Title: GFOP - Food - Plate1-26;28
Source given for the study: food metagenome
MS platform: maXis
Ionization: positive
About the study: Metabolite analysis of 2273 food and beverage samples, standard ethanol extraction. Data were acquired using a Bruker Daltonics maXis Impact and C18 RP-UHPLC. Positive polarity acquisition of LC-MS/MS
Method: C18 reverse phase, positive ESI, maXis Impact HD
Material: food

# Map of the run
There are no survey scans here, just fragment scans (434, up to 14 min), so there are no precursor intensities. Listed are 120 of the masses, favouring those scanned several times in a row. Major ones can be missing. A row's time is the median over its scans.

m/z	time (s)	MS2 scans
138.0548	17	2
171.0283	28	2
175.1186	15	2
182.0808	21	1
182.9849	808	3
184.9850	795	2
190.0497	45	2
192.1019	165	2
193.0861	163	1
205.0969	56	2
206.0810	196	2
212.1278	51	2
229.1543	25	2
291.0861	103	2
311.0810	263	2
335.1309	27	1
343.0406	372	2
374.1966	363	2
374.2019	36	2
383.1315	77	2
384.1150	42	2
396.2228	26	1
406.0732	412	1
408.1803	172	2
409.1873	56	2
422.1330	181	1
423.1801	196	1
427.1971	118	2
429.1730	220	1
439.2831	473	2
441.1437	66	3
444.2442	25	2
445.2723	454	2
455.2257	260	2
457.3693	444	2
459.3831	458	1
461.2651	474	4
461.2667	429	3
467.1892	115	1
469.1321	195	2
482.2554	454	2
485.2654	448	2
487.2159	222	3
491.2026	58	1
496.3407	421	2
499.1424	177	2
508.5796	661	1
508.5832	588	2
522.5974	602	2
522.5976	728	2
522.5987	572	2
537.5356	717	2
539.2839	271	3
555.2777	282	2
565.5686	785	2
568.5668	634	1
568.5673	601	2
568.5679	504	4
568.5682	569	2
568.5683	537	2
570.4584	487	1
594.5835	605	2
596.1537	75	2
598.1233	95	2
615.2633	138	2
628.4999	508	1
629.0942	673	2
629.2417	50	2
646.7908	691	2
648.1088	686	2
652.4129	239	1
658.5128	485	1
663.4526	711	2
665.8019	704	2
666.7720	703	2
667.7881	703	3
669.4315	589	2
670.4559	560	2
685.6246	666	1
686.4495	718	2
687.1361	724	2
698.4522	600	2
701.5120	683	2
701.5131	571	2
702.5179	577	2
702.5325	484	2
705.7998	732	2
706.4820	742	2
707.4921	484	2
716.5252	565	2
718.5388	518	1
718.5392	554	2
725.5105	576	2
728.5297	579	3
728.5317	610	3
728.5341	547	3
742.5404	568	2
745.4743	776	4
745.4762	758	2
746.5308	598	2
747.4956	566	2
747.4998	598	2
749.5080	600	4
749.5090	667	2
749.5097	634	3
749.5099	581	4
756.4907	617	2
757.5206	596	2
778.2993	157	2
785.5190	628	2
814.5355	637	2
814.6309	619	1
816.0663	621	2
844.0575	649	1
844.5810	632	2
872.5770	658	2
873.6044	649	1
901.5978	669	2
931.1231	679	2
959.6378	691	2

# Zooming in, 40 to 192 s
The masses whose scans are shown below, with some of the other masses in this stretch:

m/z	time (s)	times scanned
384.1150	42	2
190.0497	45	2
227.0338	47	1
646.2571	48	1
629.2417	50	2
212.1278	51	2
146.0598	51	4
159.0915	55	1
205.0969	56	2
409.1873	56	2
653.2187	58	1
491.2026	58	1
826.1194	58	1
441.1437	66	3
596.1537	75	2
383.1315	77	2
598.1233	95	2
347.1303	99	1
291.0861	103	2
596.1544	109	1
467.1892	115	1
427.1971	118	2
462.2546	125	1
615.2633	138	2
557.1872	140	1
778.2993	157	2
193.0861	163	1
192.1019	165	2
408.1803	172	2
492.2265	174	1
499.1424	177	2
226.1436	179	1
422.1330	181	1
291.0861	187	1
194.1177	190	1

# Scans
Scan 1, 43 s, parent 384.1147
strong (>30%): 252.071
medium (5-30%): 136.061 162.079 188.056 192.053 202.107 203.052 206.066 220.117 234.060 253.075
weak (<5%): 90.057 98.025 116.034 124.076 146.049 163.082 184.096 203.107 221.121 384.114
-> C14H17N5O8, [M+H]+: S-N6-succinyladenosine or an isomer (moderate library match). O=C(O)CC(Nc1ncnc2c1ncn2C1OC(CO)C(O)C1O)C(=O)O. Belongs to Nucleosides, nucleotides, and analogues / Purine nucleosides.
Peak formulas, by exact mass:
m/z 192.053 C9H8N2O3+•
m/z 206.066 C7H12NO6+
m/z 384.114 C14H18N5O8+ precursor

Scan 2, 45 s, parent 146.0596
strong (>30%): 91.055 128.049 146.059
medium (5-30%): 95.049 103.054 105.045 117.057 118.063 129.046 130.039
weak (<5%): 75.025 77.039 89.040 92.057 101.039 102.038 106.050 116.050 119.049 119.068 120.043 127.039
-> Composition C9H8NO+; not identified further. (p = 1.00). Class: Isoquinolines and derivatives.
Peak formulas, by exact mass:
m/z 77.039 C6H5+ loss of C3H3NO
m/z 91.055 C7H7+ loss of C2HNO
m/z 103.054 C8H7+ loss of HNCO
m/z 117.057 C8H7N+•
m/z 119.049 C8H7O+ loss of HCN
m/z 128.049 C9H6N+ loss of H2O
m/z 146.059 C9H8NO+ precursor

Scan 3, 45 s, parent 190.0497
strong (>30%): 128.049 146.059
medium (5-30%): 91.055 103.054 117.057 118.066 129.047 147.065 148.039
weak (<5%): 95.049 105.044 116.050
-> Composition C10H8NO3+; not identified further. (p = 1.00).
Peak formulas, by exact mass:
m/z 91.055 C7H7+ loss of C3HNO3
m/z 103.054 C8H7+ loss of C2HNO3
m/z 117.057 C8H7N+•
m/z 118.066 C8H8N+ loss of C2O3
m/z 128.049 C9H6N+ loss of CH2O3
m/z 146.059 C9H8NO+ loss of CO2
m/z 148.039 C8H6NO2+ loss of C2H2O
Candidates, with the chance of each:
2-hydroxyquinolin-1-ium-1-carboxylic acid, O=C(O)[n+]1c(O)ccc2ccccc21 as [M+H]+: 0.23
quinolin-8-yl hydrogen carbonate, O=C(O)Oc1cccc2cccnc12 as [M+H]+: 0.13
1-oxoisoquinoline-2-carboxylic acid, O=C(O)n1ccc2ccccc2c1=O as [M+H]+: 0.10
4-oxoquinoline-1-carboxylic acid, O=C(O)n1ccc(=O)c2ccccc21 as [M+H]+: 0.07
other: 0.47

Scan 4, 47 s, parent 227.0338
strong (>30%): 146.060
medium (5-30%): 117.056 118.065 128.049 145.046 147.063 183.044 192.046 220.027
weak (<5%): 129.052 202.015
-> Likely calcium adduct ion: CaC8H10N3ONa+. (p = 0.55)

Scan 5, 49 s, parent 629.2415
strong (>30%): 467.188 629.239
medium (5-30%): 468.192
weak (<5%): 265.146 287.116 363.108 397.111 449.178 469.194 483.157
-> C27H42NaO15+; most likely C27H42O15 as [M+Na]+. No structure assigned. (p = 0.95).
Peak formulas, by exact mass:
m/z 467.188 C21H32NaO10+
m/z 629.239 C27H42NaO15+ precursor

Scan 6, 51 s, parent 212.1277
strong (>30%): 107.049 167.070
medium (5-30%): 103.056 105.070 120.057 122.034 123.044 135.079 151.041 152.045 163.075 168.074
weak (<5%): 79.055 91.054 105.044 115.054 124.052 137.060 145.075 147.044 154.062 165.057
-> Composition C11H18NO3+; not identified further. (p = 0.98).
Peak formulas, by exact mass:
m/z 105.070 C8H9+
m/z 107.049 C7H7O+
m/z 123.044 C7H7O2+ loss of C4H11NO
m/z 135.079 C9H11O+ loss of C2H7NO2
m/z 163.075 C10H11O2+
m/z 167.070 C9H11O3+ loss of C2H7N

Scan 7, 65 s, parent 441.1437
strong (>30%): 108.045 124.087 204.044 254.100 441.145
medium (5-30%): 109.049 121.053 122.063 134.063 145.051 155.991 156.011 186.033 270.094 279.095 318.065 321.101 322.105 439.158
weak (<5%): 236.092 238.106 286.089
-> [M+H]+ of C18H24N4O7S, probably Cc1cc(C)nc(NS(=O)(=O)c2ccc(NC3OC(CO)C(O)C(O)C3O)cc2)n1. (p = 0.73). Class: Benzene and substituted derivatives.
Peak formulas, by exact mass:
m/z 108.045 C6H6NO+
m/z 122.063 C4H12NOS+
m/z 124.087 C6H10N3+ from *Nc1nc(C)cc(C)n1
m/z 134.063 C5H12NOS+
m/z 156.011 C6H6NO2S+
m/z 236.092 C12H14NO4+
m/z 270.094 C16H16NOS+
m/z 286.089 C16H16NO2S+
m/z 318.065 C12H16NO7S+ from *S(=O)(=O)c1ccc(NC2OC(CO)C(O)C(O)C2O)cc1
m/z 441.145 C18H25N4O7S+ precursor
Candidates for C18H24N4O7S [M+H]+, with the chance of each:
Cc1cc(C)nc(NS(=O)(=O)c2ccc(NC3OC(CO)C(O)C(O)C3O)cc2)n1: 0.73
other: 0.27

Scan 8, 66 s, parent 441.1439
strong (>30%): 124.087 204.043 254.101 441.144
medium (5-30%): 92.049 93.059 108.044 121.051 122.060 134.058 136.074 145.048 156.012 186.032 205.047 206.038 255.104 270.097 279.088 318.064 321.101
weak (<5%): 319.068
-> [M+H]+ of C18H24N4O7S, probably Cc1cc(C)nc(NS(=O)(=O)c2ccc(NC3OC(CO)C(O)C(O)C3O)cc2)n1. (p = 0.76). Class: Benzene and substituted derivatives.
Peak formulas, by exact mass:
m/z 92.049 C6H6N+
m/z 108.044 C6H6NO+
m/z 121.051 C5H5N4+
m/z 122.060 C7H8NO+
m/z 124.087 C6H10N3+ from *Nc1nc(C)cc(C)n1
m/z 156.012 C6H6NO2S+
m/z 186.032 C6H8N3O2S+ from *S(=O)(=O)Nc1nc(C)cc(C)n1
m/z 206.038 C9H8N3OS+
m/z 270.097 C12H16NO6+
m/z 318.064 C12H16NO7S+ from *S(=O)(=O)c1ccc(NC2OC(CO)C(O)C(O)C2O)cc1
m/z 441.144 C18H25N4O7S+ precursor
Candidates for C18H24N4O7S [M+H]+, with the chance of each:
Cc1cc(C)nc(NS(=O)(=O)c2ccc(NC3OC(CO)C(O)C(O)C3O)cc2)n1: 0.76
other: 0.24

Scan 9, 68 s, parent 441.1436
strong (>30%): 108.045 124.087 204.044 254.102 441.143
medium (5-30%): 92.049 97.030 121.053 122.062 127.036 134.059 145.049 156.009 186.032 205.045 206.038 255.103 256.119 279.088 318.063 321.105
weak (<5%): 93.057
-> [M+H]+ of C18H24N4O7S, probably Cc1cc(C)nc(NS(=O)(=O)c2ccc(NC3OC(CO)C(O)C(O)C3O)cc2)n1. (p = 0.74). Class: Benzene and substituted derivatives.
Peak formulas, by exact mass:
m/z 92.049 C6H6N+
m/z 108.045 C6H6NO+
m/z 121.053 C7H7NO+•
m/z 124.087 C6H10N3+ from *Nc1nc(C)cc(C)n1
m/z 145.049 C6H9O4+
m/z 186.032 C6H8N3O2S+ from *S(=O)(=O)Nc1nc(C)cc(C)n1
m/z 206.038 C9H8N3OS+
m/z 254.102 C12H16NO5+ from *c1ccc(NC2OC(CO)C(O)C(O)C2O)cc1
m/z 256.119 C12H18NO5+ from *c1ccc(NC2OC(CO)C(O)C(O)C2O)cc1
m/z 441.143 C18H25N4O7S+ precursor
Candidates for C18H24N4O7S [M+H]+, with the chance of each:
Cc1cc(C)nc(NS(=O)(=O)c2ccc(NC3OC(CO)C(O)C(O)C3O)cc2)n1: 0.74
other: 0.26

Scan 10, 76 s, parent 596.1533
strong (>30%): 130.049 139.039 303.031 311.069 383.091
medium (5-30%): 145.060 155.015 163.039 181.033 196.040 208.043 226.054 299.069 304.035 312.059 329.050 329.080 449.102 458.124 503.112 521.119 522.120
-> C25H30N3O12S+; most likely C25H29N3O12S as [M+H]+. No structure assigned. (p = 0.97). Class: Carboxylic acids and derivatives.
Peak formulas, by exact mass:
m/z 130.049 C5H8NO3+
m/z 139.039 C7H7O3+
m/z 145.060 C5H9N2O3+
m/z 163.039 C9H7O3+
m/z 208.043 C10H10NO2S+
m/z 226.054 C10H12NO3S+
m/z 312.059 C19H10N3S+
m/z 329.080 C13H17N2O6S+
m/z 449.102 C20H21N2O8S+
m/z 503.112 C23H23N2O9S+ loss of C2H7NO3
m/z 521.119 C23H25N2O10S+ loss of C2H5NO2
Candidates for C25H29N3O12S [M+H]+, with the chance of each:
NC(CCC(=O)NC(CSc1c(C2Oc3cc(O)cc(O)c3CC2O)ccc(O)c1O)C(=O)NCC(=O)O)C(=O)O (in silico): 0.09
NC(CCC(=O)NC(CSc1cc(C2Oc3cc(O)cc(O)c3CC2O)cc(O)c1O)C(=O)NCC(=O)O)C(=O)O (in silico): 0.06
other: 0.85

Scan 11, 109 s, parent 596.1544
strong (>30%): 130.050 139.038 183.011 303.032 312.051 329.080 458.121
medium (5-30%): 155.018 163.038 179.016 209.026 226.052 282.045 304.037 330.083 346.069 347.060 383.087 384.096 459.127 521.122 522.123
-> C25H30N3O12S+; most likely C25H29N3O12S as [M+H]+. No structure assigned. (p = 0.97). Class: Carboxylic acids and derivatives.
Peak formulas, by exact mass:
m/z 130.050 C5H8NO3+
m/z 139.038 C7H7O3+
m/z 163.038 C9H7O3+
m/z 179.016 C9H7O2S+
m/z 183.011 C8H7O3S+
m/z 209.026 C10H9O3S+
m/z 226.052 C10H12NO3S+
m/z 282.045 C8H12NO10+
m/z 329.080 C13H17N2O6S+
m/z 521.122 C23H25N2O10S+ loss of C2H5NO2
Candidates for C25H29N3O12S [M+H]+, with the chance of each:
NC(CCC(=O)NC(CSc1cc(C2Oc3cc(O)cc(O)c3CC2O)cc(O)c1O)C(=O)NCC(=O)O)C(=O)O (in silico): 0.08
NC(CCC(=O)NC(CSc1c(C2Oc3cc(O)cc(O)c3CC2O)ccc(O)c1O)C(=O)NCC(=O)O)C(=O)O (in silico): 0.07
other: 0.85

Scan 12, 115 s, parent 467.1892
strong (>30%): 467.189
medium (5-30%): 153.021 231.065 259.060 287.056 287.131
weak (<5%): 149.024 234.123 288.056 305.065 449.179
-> C21H32NaO10+; most likely C21H32O10 as [M+Na]+. No structure assigned.

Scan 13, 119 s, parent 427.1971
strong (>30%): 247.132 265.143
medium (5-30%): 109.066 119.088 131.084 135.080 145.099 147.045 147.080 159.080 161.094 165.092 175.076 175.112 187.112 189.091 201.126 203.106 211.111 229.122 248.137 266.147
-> C21H31O9+; most likely C21H30O9 as [M+H]+. No structure assigned. (p = 0.92).
Peak formulas, by exact mass:
m/z 135.080 C9H11O+
m/z 147.045 C9H7O2+
m/z 147.080 C10H11O+
m/z 159.080 C11H11O+
m/z 165.092 C10H13O2+
m/z 175.076 C11H11O2+
m/z 175.112 C12H15O+
m/z 187.112 C13H15O+
m/z 189.091 C12H13O2+
m/z 201.126 C14H17O+
m/z 203.106 C13H15O2+
m/z 211.111 C15H15O+
m/z 229.122 C15H17O2+
m/z 247.132 C15H19O3+
m/z 265.143 C15H21O4+

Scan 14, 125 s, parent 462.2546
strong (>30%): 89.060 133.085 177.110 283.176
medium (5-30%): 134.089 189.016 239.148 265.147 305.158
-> C18H40NO12+; most likely C18H36O12 as [M+NH4]+. No structure assigned. (p = 0.95). Class: Organooxygen compounds.
Peak formulas, by exact mass:
m/z 89.060 C4H9O2+
m/z 133.085 C6H13O3+
m/z 239.148 C10H23O6+
m/z 283.176 C12H27O7+
Candidates for C18H36O12 [M+NH4]+, with the chance of each:
OCCOCCOCCOCCOCCOCCOC1OC(CO)C(O)C(O)C1O (in silico): 0.20
other: 0.80

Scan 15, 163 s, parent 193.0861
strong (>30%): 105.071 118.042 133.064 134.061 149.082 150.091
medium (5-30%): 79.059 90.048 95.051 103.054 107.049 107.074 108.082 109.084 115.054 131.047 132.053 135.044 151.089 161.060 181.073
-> Composition C11H13O3+; not identified further.

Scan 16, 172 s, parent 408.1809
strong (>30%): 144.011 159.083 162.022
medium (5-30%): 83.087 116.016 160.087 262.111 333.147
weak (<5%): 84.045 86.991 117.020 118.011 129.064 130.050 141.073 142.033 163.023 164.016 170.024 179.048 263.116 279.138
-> C16H30N3O7S+; most likely C16H29N3O7S as [M+H]+. No structure assigned. (p = 0.98). Class: Carboxylic acids and derivatives.
Peak formulas, by exact mass:
m/z 84.045 C4H6NO+
m/z 86.991 C3H3OS+
m/z 116.016 C4H6NOS+
m/z 130.050 C5H8NO3+
m/z 142.033 C6H8NOS+
m/z 144.011 C5H6NO2S+
m/z 159.083 C8H15OS+
m/z 162.022 C5H8NO3S+
m/z 164.016 C8H6NOS+
m/z 262.111 C11H20NO4S+
m/z 333.147 C14H25N2O5S+ loss of C2H5NO2

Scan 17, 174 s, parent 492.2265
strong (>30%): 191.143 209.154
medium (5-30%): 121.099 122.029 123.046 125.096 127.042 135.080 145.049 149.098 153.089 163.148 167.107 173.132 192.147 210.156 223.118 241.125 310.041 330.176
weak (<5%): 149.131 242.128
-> Best ion formula, uncertain: C22H38NO9S+. (p = 0.77).
Peak formulas, by exact mass:
m/z 123.046 C4H11O2S+
m/z 125.096 C8H13O+
m/z 135.080 C9H11O+
m/z 145.049 C6H9O4+
m/z 163.148 C12H19+
m/z 167.107 C10H15O2+
m/z 173.132 C13H17+
m/z 191.143 C13H19O+
m/z 209.154 C13H21O2+
m/z 223.118 C9H19O6+
m/z 241.125 C13H21O2S+
m/z 330.176 C12H28NO9+

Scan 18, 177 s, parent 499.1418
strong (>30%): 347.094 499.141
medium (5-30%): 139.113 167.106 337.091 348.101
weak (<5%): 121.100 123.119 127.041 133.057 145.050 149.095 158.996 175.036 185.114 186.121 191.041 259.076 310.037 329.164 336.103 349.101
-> C20H28NaO13+; most likely C20H28O13 as [M+Na]+. No structure assigned. (p = 0.91). Class: Organooxygen compounds.
Peak formulas, by exact mass:
m/z 121.100 C9H13+
m/z 139.113 C9H15O+
m/z 149.095 C10H13O+
m/z 167.106 C10H15O2+
m/z 185.114 C8H18NaO3+
m/z 259.076 C18H11O2+
m/z 347.094 C12H20NaO10+
m/z 499.141 C20H28NaO13+ precursor

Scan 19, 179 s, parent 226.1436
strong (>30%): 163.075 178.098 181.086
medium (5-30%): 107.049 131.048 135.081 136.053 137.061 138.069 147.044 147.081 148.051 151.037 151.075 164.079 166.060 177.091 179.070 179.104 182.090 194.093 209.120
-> Composition C12H20NO3+; not identified further. (p = 0.99).
Peak formulas, by exact mass:
m/z 107.049 C7H7O+
m/z 131.048 C9H7O+
m/z 135.081 C9H11O+ loss of C3H9NO2
m/z 137.061 C8H9O2+ loss of C4H11NO
m/z 147.081 C10H11O+
m/z 148.051 C9H8O2+•
m/z 151.075 C9H11O2+ loss of C3H9NO
m/z 163.075 C10H11O2+
m/z 177.091 C11H13O2+
m/z 178.098 C11H14O2+•
m/z 181.086 C10H13O3+ loss of C2H7N
m/z 194.093 C11H14O3+•

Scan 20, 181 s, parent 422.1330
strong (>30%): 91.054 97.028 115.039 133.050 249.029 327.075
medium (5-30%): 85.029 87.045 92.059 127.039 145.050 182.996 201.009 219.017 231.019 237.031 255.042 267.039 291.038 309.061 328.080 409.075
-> Low-mass fragments fit 115.039 C5H7O3+, 91.054 C7H7+, 87.045 C4H7O2+, 85.029 C4H5O2+. Commonly read as 91.054 (benzyl or tropylium), though other structures fit. Candidate ion formulas, none certain: C20H19F3N3O4+ 0.13.

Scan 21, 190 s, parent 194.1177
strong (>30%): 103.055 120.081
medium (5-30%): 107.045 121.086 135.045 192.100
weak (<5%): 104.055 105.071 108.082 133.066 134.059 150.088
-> [M+H]+ of C11H15NO2; best candidate, uncertain: Ethyl L-phenylalanate, CCOC(=O)C(N)Cc1ccccc1. (p = 0.62).
Peak formulas, by exact mass:
m/z 103.055 C8H7+ loss of C3H9NO2
m/z 108.082 C7H10N+ loss of C4H6O2
m/z 120.081 C8H10N+ loss of C3H6O2
m/z 133.066 C9H9O+ loss of C2H7NO
m/z 134.059 C8H8NO+ loss of C3H8O
m/z 135.045 C8H7O2+ loss of C3H9N
Candidates for C11H15NO2 [M+H]+, with the chance of each:
Ethyl L-phenylalanate, CCOC(=O)C(N)Cc1ccccc1: 0.62
other: 0.38

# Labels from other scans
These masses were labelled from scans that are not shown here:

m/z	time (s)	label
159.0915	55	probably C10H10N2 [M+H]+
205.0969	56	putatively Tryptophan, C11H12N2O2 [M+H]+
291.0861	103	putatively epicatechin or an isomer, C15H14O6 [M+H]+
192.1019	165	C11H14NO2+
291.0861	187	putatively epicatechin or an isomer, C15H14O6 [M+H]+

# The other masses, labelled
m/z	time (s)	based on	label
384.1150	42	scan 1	tentatively S-N6-succinyladenosine or an isomer, C14H17N5O8 [M+H]+
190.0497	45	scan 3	C10H8NO3+
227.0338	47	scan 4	probably a calcium adduct ion
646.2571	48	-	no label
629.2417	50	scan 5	probably C27H42O15 [M+Na]+
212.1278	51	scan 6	C11H18NO3+
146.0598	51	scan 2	C9H8NO+
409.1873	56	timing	probably [2M+H]+ of the molecule that gives 205.0969 (putatively Tryptophan)
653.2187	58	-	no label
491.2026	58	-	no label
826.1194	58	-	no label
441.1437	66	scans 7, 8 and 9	likely Cc1cc(C)nc(NS(=O)(=O)c2ccc(NC3OC(CO)C(O)C(O)C3O)cc2)n1, C18H24N4O7S [M+H]+
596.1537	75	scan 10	probably C25H29N3O12S [M+H]+
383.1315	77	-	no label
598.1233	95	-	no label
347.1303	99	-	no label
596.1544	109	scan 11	probably C25H29N3O12S [M+H]+
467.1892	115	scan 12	probably C21H32O10 [M+Na]+
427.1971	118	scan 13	probably C21H30O9 [M+H]+
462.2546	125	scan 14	probably C18H36O12 [M+NH4]+
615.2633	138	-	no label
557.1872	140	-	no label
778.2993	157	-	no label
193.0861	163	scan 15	probably C11H13O3+
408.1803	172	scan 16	probably C16H29N3O7S [M+H]+
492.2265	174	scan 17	tentatively C22H38NO9S+
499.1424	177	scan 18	probably C20H28O13 [M+Na]+
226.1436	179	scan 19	C12H20NO3+
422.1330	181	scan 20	no label
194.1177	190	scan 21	tentatively Ethyl L-phenylalanate, C11H15NO2 [M+H]+

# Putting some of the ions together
- At 56 s, 2 masses probably come from one molecule, putatively Tryptophan (C11H12N2O2): 205.0969 [M+H]+ and 409.1873 [2M+H]+.